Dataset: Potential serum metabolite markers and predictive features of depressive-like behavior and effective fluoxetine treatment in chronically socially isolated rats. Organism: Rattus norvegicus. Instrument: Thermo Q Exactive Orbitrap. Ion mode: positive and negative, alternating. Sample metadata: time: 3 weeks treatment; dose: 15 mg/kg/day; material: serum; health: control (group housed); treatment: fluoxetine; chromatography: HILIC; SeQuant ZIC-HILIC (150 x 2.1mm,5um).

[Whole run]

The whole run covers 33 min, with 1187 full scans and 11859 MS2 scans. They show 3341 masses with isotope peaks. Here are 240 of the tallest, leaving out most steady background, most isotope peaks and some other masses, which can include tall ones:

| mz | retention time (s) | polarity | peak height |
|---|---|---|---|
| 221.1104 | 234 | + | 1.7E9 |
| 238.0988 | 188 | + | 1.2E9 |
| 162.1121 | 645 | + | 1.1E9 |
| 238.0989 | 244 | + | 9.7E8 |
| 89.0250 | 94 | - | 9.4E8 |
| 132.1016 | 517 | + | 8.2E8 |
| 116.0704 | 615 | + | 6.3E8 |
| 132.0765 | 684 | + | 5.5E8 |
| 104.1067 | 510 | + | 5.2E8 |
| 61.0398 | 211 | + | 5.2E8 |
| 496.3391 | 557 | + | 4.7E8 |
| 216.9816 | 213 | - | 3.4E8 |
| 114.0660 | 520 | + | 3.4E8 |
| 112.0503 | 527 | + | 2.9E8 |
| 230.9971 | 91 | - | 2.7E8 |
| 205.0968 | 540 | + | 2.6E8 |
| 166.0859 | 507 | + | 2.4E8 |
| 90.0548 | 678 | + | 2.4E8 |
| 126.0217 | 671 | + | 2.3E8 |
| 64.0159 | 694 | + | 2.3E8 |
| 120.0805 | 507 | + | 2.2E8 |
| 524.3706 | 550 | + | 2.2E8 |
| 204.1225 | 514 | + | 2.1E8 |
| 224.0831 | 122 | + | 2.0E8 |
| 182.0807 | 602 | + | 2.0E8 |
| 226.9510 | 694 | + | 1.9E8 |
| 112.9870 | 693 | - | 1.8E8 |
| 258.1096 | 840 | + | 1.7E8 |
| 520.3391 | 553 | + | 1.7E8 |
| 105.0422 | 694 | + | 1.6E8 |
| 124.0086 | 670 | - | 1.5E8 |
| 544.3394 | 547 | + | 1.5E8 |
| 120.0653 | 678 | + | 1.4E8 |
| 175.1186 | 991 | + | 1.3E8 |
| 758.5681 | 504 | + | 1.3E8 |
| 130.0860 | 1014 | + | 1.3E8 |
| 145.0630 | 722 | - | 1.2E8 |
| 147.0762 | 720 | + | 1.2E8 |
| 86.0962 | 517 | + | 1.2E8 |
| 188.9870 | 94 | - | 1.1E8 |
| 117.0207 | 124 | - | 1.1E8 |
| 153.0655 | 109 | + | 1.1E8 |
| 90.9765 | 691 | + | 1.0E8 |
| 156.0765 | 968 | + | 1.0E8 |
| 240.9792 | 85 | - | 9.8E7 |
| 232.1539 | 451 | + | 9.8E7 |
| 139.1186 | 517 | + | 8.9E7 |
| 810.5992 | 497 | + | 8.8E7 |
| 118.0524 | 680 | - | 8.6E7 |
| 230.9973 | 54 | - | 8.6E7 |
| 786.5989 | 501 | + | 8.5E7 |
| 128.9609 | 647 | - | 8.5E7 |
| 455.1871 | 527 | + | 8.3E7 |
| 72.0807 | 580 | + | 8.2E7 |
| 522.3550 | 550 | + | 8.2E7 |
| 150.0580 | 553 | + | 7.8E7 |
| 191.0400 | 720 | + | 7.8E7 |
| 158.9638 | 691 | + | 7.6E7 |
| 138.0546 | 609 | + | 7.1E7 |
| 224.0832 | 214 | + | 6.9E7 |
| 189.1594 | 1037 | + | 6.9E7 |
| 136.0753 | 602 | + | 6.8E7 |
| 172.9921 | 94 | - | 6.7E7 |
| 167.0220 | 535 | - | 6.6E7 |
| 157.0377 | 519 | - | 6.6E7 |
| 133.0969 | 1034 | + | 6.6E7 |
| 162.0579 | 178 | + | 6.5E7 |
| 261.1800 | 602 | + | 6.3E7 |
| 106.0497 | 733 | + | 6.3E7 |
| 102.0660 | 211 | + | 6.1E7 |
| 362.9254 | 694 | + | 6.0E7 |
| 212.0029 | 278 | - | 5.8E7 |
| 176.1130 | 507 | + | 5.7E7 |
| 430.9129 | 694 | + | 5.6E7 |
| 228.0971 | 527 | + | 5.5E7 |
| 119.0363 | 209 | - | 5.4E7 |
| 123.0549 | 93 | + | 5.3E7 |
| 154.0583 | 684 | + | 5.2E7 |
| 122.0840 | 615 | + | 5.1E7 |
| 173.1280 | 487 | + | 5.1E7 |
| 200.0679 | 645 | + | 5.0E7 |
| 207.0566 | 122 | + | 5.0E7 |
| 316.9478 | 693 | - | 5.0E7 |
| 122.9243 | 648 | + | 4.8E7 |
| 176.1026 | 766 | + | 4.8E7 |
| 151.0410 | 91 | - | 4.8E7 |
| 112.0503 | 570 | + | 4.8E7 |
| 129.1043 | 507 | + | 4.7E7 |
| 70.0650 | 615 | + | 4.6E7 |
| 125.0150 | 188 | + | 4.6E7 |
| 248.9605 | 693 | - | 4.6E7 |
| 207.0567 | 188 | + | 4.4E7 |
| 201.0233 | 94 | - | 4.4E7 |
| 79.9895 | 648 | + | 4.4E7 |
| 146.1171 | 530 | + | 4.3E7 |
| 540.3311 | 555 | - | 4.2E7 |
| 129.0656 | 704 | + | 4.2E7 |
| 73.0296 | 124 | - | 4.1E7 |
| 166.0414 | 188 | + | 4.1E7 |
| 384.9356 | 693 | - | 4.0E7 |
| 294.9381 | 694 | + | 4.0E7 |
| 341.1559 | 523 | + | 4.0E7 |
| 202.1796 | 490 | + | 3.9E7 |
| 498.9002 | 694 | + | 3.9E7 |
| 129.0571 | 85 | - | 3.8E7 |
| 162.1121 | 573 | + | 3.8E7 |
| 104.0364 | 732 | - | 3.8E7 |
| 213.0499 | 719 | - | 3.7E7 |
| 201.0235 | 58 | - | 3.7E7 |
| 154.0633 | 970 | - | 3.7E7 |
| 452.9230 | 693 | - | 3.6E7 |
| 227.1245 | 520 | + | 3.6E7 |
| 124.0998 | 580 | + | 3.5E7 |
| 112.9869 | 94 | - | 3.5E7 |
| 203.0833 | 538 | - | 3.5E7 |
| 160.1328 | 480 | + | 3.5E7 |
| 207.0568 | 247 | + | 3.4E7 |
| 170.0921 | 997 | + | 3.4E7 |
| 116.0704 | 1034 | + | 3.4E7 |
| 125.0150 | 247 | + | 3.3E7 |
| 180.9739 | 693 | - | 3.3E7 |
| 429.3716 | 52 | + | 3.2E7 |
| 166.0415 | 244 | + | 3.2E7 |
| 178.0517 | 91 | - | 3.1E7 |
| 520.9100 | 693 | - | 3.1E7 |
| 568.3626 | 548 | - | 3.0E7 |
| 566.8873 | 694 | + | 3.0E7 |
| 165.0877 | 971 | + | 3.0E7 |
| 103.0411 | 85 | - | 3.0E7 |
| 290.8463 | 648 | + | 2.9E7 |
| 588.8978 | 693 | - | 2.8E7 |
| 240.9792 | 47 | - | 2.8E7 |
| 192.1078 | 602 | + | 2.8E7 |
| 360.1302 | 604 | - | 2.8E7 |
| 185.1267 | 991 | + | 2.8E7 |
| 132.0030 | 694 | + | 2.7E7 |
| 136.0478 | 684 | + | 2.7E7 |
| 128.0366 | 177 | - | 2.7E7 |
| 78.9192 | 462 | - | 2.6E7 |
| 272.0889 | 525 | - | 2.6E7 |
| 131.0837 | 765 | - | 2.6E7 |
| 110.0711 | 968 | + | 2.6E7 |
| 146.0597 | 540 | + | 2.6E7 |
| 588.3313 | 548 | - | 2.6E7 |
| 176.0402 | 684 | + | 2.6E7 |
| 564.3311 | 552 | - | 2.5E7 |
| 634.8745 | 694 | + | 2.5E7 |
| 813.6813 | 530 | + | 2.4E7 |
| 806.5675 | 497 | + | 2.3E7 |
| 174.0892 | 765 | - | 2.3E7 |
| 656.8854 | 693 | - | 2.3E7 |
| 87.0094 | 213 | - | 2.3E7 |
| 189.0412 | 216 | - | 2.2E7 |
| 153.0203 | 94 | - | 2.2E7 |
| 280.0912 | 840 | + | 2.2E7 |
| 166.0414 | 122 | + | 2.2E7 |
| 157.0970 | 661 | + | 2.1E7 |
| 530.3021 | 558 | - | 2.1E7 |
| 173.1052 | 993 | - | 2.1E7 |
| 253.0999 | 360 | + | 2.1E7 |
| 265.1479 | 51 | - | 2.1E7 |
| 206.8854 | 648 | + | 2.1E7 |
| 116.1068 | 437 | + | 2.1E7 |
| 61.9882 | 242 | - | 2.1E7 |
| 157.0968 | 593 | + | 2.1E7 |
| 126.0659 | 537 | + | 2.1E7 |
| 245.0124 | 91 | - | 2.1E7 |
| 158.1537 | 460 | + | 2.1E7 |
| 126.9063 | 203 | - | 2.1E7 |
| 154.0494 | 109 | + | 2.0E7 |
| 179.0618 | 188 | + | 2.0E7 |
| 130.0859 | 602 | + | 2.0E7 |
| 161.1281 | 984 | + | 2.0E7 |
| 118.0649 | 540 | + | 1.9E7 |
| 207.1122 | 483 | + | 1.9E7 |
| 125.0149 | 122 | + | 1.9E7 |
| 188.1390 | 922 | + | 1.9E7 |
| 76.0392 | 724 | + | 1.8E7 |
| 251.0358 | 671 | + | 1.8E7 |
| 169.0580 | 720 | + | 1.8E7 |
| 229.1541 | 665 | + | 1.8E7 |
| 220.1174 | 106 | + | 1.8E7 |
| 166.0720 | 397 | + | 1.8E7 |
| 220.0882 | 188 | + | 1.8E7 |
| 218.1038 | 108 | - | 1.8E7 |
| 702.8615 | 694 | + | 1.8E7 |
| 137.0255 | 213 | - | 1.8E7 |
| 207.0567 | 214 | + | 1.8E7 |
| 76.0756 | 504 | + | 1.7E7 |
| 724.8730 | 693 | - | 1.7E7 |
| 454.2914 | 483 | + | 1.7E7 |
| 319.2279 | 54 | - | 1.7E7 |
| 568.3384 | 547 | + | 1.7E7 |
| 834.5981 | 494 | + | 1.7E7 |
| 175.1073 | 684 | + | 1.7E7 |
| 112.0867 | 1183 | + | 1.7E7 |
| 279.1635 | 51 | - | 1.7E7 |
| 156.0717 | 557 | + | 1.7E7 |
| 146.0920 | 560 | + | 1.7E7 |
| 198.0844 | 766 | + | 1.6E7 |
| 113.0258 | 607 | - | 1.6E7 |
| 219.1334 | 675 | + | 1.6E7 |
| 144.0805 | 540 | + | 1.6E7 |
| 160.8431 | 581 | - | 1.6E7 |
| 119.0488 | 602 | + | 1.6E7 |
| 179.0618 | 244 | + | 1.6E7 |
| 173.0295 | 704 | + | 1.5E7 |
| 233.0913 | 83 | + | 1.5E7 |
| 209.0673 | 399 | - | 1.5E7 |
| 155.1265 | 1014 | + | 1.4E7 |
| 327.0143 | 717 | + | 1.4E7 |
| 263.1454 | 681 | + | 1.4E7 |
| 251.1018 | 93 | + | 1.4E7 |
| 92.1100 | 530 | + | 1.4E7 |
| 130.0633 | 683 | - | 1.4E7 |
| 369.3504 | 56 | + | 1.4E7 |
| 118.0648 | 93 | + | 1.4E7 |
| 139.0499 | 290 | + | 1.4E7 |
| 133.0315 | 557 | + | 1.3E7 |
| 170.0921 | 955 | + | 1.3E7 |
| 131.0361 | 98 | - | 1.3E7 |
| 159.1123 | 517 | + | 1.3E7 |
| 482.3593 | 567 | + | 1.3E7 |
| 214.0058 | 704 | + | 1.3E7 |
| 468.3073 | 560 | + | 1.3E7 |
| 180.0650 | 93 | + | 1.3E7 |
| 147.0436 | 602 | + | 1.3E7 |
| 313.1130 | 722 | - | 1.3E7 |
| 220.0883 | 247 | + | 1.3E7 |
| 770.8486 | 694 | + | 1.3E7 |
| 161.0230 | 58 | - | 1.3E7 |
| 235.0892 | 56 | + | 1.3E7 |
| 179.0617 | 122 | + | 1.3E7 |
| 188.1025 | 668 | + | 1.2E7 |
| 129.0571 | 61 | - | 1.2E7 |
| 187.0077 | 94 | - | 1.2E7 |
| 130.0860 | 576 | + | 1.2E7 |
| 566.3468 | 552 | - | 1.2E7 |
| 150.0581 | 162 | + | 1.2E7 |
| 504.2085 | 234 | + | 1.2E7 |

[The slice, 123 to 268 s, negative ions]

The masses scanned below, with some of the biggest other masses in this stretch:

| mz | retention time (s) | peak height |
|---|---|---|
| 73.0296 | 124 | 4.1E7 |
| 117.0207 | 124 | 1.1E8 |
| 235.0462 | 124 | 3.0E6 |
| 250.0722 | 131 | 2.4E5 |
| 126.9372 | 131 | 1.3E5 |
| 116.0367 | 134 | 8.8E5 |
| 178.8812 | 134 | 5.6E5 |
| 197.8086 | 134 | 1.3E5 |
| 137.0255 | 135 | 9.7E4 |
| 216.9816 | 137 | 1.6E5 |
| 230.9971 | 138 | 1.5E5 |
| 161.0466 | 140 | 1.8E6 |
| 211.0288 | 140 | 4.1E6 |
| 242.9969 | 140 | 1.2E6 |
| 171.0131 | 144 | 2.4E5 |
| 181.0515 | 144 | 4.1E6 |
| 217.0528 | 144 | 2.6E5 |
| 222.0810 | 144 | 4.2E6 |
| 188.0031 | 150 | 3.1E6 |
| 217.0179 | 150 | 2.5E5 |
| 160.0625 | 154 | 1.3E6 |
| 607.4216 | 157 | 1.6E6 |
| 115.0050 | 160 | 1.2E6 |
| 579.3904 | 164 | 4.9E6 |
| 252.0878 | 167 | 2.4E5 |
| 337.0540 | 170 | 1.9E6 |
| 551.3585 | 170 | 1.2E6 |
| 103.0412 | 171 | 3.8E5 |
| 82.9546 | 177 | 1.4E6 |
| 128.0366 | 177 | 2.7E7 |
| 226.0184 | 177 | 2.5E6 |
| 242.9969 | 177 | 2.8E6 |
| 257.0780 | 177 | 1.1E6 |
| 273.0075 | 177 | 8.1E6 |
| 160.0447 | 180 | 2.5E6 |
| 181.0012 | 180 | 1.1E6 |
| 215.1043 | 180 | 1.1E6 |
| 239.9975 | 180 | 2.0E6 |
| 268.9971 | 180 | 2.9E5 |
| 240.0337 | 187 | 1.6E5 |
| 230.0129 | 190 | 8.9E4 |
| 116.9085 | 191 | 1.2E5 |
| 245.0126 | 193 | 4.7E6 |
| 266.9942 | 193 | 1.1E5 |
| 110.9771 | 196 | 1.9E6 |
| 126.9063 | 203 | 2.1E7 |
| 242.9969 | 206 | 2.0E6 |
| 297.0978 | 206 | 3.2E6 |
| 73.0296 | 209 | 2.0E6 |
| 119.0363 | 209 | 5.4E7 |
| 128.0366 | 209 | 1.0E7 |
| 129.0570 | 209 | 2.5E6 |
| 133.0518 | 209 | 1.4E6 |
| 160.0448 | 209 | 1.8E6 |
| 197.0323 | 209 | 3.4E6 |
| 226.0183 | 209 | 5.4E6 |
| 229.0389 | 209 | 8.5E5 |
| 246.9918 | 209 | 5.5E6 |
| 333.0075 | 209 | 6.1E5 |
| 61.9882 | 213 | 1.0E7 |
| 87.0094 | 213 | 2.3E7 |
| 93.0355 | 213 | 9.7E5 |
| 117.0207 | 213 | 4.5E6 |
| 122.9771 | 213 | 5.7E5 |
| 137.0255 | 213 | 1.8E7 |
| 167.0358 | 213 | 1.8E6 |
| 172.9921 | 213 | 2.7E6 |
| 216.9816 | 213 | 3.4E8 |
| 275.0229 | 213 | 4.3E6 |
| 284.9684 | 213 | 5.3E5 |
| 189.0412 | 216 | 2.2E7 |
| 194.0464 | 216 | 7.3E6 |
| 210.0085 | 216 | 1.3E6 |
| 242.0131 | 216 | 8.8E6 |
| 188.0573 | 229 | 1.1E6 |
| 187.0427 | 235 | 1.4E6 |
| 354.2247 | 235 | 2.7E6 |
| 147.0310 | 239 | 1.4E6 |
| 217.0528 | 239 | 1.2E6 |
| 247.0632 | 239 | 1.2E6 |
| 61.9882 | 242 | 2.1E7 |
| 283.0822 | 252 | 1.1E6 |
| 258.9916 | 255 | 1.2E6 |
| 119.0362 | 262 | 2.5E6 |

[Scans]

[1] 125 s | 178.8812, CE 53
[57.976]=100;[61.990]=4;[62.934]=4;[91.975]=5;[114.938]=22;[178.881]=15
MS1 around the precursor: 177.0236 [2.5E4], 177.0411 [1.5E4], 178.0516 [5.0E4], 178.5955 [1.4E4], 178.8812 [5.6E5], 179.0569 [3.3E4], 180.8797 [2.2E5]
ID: Reads as inorganic or metal-containing ion. This scan alone may not settle the call.

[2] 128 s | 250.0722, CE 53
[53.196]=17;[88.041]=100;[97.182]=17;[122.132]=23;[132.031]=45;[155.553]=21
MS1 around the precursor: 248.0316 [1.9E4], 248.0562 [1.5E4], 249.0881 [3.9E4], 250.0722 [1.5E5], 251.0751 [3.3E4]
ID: [M-H]- of C12H13NO5, probably Phenylacetylaspartic acid, O=C(O)CC(NC(=O)Cc1ccccc1)C(=O)O. Likely class: Carboxylic acids and derivatives. This scan alone may not settle the call.
Ranked candidates for C12H13NO5 [M-H]-:
Phenylacetylaspartic acid, O=C(O)CC(NC(=O)Cc1ccccc1)C(=O)O: 0.77
not listed: 0.23
Peak assignments:
132.031: C4H6NO4- (piece *NC(CC(=O)O)C(=O)O)
88.041: C3H6NO2-

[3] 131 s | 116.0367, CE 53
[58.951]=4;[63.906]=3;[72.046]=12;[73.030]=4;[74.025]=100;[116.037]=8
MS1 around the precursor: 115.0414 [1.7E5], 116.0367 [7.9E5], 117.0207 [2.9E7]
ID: No confident match or formula.

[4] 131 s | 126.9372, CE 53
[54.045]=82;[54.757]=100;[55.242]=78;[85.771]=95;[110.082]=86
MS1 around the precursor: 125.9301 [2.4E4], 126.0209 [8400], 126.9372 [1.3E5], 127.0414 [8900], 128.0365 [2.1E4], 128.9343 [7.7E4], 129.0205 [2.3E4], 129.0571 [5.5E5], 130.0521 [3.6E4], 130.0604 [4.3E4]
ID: Reads as inorganic or metal-containing ion. This scan alone may not settle the call.

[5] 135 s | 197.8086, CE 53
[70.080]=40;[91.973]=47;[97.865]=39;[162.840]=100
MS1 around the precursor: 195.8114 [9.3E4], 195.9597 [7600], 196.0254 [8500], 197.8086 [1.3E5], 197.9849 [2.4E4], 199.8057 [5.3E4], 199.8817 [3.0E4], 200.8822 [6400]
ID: Reads as inorganic or metal-containing ion.

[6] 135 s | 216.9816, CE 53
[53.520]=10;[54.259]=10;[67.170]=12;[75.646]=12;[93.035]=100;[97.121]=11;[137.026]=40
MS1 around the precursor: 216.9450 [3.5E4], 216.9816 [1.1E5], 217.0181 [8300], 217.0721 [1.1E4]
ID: Ion formula probably C7H5O6S-. This scan alone may not settle the call.
Peak assignments:
93.035: C6H5O-

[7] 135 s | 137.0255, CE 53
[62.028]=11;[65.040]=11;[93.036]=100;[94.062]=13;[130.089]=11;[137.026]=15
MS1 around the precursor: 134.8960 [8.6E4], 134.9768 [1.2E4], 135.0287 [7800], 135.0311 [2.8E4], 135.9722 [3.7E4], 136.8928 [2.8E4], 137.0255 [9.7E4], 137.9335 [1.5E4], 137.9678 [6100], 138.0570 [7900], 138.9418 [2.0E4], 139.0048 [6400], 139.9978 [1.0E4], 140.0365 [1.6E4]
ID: Mass differences fit CO2 to 93.036.

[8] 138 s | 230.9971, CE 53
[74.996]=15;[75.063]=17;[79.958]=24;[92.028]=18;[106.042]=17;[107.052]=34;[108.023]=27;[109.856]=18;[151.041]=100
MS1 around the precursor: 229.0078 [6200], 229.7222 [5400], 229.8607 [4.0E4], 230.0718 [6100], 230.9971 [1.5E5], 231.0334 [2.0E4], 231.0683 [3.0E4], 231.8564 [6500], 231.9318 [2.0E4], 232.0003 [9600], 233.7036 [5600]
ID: Likely formula C8H8O6S ([M-H]-, ion C8H7O6S-).
Ranked candidates for C8H8O6S [M-H]-:
COc1ccc(C(=O)OS(=O)(=O)O)cc1 (in silico): 0.15
methyl-4-hydroxybenzoate O-sulfate, COC(=O)c1ccc(OS(=O)(=O)O)cc1: 0.09
not listed: 0.76
Peak assignments:
151.041: C8H7O3- (loss of SO3)
106.042: C7H6O-•
92.028: C6H4O-•

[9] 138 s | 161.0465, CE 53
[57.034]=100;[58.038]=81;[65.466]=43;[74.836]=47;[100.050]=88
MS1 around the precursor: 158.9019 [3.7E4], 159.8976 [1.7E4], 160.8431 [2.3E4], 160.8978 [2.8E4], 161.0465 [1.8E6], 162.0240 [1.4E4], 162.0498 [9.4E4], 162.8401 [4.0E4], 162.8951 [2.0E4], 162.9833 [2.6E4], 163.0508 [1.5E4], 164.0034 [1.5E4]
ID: Ion formula probably C6H9O5-. Much of the strong signal is not assigned to this ion.

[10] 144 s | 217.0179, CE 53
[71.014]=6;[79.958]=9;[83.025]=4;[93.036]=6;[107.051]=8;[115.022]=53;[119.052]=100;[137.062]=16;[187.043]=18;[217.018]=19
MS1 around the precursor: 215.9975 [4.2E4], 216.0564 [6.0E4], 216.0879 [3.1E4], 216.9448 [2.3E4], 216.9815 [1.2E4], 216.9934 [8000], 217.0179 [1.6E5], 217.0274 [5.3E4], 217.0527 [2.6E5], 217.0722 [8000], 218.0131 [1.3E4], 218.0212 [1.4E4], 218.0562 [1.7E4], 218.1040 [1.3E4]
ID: Ion formula probably C8H9O5S-. The spectrum may be mixed.

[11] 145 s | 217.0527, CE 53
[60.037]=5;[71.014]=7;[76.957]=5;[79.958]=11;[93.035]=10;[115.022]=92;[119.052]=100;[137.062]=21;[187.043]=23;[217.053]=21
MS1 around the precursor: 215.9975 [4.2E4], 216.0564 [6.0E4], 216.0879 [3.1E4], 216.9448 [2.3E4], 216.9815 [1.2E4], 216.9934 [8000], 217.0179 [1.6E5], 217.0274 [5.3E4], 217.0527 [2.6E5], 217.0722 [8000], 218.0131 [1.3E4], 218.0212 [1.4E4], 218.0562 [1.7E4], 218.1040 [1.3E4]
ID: No annotation. The spectrum may be mixed.

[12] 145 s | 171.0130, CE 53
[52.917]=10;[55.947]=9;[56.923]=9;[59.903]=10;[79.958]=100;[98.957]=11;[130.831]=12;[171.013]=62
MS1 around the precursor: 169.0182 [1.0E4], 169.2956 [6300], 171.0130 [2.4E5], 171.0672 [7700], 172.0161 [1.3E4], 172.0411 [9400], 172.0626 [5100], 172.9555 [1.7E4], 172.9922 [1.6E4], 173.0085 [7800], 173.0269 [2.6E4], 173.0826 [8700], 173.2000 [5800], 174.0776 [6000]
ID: Reads as inorganic or metal-containing ion.

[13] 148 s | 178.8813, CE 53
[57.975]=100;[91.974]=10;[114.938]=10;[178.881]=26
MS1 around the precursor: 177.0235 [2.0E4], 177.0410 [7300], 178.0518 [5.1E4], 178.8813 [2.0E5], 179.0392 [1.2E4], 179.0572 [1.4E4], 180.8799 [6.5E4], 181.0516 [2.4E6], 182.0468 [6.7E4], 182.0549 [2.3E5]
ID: Reads as inorganic or metal-containing ion. This scan alone may not settle the call.

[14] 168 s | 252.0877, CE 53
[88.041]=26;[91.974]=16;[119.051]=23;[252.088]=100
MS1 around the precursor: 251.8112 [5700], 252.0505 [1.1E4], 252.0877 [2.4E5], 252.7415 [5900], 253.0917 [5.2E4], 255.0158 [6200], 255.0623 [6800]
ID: Likely formula C12H15NO5 ([M-H]-, ion C12H14NO5-). Likely class: Carboxylic acids and derivatives. This scan alone may not settle the call.
Peak assignments:
252.088: C12H14NO5- precursor
119.051: C8H7O-
88.041: C3H6NO2-

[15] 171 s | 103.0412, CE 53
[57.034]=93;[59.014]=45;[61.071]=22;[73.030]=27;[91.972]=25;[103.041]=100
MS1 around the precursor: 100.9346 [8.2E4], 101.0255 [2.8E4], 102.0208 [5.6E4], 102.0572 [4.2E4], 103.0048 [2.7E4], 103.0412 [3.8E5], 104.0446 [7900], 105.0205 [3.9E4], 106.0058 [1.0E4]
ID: Mass differences fit CH2O to 73.030.

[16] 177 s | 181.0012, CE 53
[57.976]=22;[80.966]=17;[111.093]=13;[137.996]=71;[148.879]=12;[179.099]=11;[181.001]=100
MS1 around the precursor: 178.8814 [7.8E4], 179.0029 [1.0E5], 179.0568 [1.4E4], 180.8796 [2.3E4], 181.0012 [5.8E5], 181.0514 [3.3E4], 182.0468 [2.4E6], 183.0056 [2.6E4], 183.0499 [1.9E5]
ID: Mass differences fit HNCO to 137.996.

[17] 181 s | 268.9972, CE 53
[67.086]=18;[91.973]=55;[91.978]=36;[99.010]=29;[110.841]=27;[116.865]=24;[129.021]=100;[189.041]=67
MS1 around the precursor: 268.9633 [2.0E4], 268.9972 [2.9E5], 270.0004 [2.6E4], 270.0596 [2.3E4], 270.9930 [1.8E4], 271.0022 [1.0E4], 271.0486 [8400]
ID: Ion formula probably C7H9O9S-. This scan alone may not settle the call.
Ranked candidates for C7H10O9S [M-H]-:
COC1=C(OS(=O)(=O)O)C(=O)OC1C(O)CO (in silico): 0.09
COC1=C(OS(=O)(=O)O)C(C(O)CO)OC1=O (in silico): 0.06
not listed: 0.85
Peak assignments:
189.041: C7H9O6- (loss of SO3)
129.021: C5H5O4-
99.010: C4H3O3-

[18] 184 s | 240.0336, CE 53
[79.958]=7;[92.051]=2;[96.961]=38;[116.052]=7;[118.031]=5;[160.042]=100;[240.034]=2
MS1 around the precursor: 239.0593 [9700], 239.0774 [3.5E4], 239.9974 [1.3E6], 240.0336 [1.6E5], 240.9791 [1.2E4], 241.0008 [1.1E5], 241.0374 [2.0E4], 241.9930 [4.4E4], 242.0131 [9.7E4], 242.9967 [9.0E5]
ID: Ion formula probably C10H10NO4S-. This scan alone may not settle the call. The spectrum may be mixed.
Peak assignments:
240.034: C10H10NO4S- precursor
160.042: C9H6NO2- (loss of CH4O2S)
96.961: HO4S-

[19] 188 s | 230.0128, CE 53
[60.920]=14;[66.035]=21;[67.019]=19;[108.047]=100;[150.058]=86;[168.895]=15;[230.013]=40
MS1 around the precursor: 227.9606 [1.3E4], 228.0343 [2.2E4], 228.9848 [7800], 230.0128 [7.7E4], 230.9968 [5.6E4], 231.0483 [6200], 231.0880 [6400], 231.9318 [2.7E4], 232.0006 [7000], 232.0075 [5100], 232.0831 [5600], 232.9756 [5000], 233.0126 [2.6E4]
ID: Mass differences fit SO3 to 150.058.

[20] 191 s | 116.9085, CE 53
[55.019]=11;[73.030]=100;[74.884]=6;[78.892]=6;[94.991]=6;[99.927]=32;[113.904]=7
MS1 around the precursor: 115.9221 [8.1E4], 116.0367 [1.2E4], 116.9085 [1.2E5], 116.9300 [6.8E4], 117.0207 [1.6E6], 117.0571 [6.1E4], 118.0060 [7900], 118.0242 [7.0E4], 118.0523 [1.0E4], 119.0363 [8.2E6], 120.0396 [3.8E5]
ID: Not annotated. The spectrum may be mixed.

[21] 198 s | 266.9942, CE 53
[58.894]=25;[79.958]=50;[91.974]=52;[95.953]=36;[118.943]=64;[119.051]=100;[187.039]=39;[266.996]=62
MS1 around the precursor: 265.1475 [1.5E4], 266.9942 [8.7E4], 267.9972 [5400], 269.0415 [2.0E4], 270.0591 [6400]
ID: Likely formula C9H10O6S ([M+Na-2H]-, ion C9H8NaO6S-). This ion alone may not settle the call.
Peak assignments:
266.996: C9H8NaO6S- precursor
187.039: C9H8NaO3- (loss of SO3)
119.051: C8H7O-

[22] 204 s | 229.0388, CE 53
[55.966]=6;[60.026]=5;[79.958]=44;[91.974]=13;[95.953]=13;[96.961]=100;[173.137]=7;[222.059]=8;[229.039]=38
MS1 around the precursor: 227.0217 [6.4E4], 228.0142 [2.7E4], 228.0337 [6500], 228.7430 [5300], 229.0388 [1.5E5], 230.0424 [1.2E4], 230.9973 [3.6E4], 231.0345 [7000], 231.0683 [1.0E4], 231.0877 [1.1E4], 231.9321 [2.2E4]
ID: Reads as calcium adduct ion (CaC8H13O5-).

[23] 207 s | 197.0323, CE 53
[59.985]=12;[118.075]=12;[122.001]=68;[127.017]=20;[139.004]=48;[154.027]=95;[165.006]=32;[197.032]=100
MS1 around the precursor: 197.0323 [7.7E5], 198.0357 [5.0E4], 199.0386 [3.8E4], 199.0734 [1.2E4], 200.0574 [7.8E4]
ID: Mass differences fit CH4O to 165.006, HNCO to 154.027, C2H5NO2 to 122.001.

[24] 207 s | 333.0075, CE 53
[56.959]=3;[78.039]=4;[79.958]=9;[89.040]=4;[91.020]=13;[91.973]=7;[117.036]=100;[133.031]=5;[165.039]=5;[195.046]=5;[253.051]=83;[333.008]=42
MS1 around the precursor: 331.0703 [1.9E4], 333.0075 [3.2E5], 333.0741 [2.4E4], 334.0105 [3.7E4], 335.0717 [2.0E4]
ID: Likely formula C15H10O7S ([M-H]-, ion C15H9O7S-).

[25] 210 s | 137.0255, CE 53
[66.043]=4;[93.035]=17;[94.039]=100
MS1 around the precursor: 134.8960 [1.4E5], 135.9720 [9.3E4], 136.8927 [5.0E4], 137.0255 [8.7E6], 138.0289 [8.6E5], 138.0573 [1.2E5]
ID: Mass differences fit CO2 to 93.035.

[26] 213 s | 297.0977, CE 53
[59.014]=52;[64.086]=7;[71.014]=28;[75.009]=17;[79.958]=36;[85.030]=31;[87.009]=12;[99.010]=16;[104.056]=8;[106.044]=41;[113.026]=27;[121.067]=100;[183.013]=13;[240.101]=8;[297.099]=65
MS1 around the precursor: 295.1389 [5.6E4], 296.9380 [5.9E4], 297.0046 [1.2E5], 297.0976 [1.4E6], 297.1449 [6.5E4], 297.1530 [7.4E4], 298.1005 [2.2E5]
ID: Likely formula C14H18O7 ([M-H]-, ion C14H17O7-). Likely class: Organooxygen compounds.
Ranked candidates for C14H18O7 [M-H]-:
4-ethylphenol glucuronide, CCc1ccc(OC2OC(C(=O)O)C(O)C(O)C2O)cc1: 0.17
6-(3-ethylphenoxy)-3,4,5-trihydroxyoxane-2-carboxylic acid, CCc1cccc(OC2OC(C(=O)O)C(O)C(O)C2O)c1: 0.05
CCc1ccccc1OC1OC(C(=O)O)C(O)C(O)C1O (in silico): 0.03
not listed: 0.75
Peak assignments:
297.099: C14H17O7- precursor
106.044: C7H6O-•
99.010: C4H3O3-
87.009: C3H3O3-
85.030: C4H5O2-
75.009: C2H3O3-
71.014: C3H3O2-
59.014: C2H3O2-

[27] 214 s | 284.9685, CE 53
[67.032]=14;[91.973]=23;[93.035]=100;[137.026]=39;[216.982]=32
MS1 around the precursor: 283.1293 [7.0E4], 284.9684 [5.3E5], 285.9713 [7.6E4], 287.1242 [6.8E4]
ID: Ion formula probably C8H6NaO8S-. This ion alone may not settle the call.
Peak assignments:
216.982: C7H5O6S- (loss of CHNaO2)
93.035: C6H5O-

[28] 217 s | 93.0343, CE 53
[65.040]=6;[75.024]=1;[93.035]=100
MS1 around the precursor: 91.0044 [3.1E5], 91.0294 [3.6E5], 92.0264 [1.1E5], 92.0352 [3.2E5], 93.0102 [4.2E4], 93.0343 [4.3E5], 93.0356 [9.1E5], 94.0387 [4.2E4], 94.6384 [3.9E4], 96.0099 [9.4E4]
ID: Comes out with scan 27, which has this ion among its fragments, so it may be a piece broken off in the ion source. Going by this scan only: [M-H]- of C6H6O, probably Phenol, Oc1ccccc1. Likely class: Phenols.
Ranked candidates for C6H6O [M-H]-:
Phenol, Oc1ccccc1: 0.77
3-methylidenecyclopenta-1,4-dien-1-ol, C=C1C=CC(O)=C1: 0.03
not listed: 0.20
Peak assignments:
93.035: C6H5O- precursor
65.040: C5H5- (loss of CO)

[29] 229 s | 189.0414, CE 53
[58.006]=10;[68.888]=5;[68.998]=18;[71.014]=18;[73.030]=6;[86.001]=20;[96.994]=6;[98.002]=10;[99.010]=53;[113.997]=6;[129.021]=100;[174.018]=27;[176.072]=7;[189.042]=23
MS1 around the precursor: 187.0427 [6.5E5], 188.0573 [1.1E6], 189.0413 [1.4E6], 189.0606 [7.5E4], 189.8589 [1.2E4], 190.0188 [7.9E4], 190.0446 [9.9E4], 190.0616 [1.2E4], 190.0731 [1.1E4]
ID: Mass differences fit C2H4O2 to 129.021.

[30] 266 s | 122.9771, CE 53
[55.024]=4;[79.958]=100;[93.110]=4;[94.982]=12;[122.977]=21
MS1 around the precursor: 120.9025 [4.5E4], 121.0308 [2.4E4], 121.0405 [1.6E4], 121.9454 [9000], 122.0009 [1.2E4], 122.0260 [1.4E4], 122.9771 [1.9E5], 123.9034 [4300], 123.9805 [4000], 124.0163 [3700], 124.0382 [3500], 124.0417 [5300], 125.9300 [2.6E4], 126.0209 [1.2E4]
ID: Reads as inorganic or metal-containing ion.

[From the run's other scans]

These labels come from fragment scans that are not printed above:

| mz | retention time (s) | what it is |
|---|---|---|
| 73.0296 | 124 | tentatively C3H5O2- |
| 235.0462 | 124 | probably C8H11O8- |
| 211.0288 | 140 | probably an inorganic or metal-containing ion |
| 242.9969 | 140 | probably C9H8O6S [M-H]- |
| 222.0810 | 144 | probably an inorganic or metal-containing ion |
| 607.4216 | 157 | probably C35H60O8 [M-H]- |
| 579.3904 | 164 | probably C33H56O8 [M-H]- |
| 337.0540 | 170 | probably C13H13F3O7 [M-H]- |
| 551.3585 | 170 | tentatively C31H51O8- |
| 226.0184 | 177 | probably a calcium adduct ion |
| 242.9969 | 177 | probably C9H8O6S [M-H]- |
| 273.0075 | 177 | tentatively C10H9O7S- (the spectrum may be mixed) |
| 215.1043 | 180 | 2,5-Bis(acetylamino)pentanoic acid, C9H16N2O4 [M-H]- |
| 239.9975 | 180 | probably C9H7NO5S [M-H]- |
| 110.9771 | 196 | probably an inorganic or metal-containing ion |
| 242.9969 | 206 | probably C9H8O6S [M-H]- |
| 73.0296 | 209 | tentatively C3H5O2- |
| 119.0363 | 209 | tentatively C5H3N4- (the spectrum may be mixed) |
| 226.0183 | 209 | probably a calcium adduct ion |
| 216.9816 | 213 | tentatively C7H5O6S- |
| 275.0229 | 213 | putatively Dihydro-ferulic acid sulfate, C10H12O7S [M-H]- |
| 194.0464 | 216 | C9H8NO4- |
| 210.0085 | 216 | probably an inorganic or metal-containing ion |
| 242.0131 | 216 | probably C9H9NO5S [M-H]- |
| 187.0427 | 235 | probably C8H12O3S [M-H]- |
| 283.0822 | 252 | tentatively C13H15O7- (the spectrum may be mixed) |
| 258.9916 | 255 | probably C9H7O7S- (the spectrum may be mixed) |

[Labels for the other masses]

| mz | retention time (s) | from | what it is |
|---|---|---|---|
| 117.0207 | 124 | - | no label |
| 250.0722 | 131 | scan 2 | likely Phenylacetylaspartic acid, C12H13NO5 [M-H]- |
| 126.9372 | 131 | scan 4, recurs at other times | probably an inorganic or metal-containing ion (perhaps background, or a peak's tail) |
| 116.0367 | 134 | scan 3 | no label |
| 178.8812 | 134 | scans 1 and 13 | probably an inorganic or metal-containing ion |
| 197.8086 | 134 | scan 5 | probably an inorganic or metal-containing ion |
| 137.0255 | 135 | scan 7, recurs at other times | no label (perhaps background, or a peak's tail) |
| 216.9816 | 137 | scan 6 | tentatively C7H5O6S- |
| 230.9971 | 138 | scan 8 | probably C8H8O6S [M-H]- |
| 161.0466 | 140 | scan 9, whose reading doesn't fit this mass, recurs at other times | no label (perhaps background, or a peak's tail) |
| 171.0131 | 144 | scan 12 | probably an inorganic or metal-containing ion |
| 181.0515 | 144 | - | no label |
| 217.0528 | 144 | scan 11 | no label |
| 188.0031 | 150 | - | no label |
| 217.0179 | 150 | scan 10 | tentatively C8H9O5S- (the spectrum may be mixed) |
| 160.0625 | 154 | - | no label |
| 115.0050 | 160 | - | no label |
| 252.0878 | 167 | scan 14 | probably C12H15NO5 [M-H]- |
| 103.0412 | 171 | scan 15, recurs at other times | no label (perhaps background, or a peak's tail) |
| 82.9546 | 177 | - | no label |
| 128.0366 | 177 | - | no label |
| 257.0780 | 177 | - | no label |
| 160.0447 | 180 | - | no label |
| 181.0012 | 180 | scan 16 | no label |
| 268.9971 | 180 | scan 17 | tentatively C7H9O9S- |
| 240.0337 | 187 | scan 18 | tentatively C10H10NO4S- (the spectrum may be mixed) |
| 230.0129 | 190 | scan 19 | no label |
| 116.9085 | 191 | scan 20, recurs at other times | no label (perhaps background, or a peak's tail) |
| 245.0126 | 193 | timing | probably [M-H]- of the molecule that gives 266.9942 (C9H10O6S) |
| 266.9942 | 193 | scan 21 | probably C9H10O6S [M+Na-2H]- |
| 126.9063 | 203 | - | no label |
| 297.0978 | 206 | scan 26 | probably C14H18O7 [M-H]- |
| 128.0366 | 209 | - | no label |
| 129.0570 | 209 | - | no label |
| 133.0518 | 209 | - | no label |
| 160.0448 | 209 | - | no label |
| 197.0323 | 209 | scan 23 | no label |
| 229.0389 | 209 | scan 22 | probably a calcium adduct ion |
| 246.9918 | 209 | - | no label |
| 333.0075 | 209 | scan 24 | probably C15H10O7S [M-H]- |
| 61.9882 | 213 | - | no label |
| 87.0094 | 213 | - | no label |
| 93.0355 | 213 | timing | probably an in-source fragment of the molecule that gives 284.9684 (tentatively C8H6NaO8S-) |
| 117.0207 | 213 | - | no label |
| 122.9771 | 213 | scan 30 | probably an inorganic or metal-containing ion |
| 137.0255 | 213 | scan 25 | no label |
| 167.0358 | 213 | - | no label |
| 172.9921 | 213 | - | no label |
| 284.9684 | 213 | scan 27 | tentatively C8H6NaO8S- |
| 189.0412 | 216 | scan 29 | no label |
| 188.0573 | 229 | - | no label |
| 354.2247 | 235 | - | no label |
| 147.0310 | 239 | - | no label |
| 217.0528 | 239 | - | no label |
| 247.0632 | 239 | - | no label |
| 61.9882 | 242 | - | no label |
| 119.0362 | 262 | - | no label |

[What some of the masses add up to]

- At 193 s, 2 masses probably come from one molecule, C9H10O6S: 266.9942 [M+Na-2H]- and 245.0126 [M-H]-.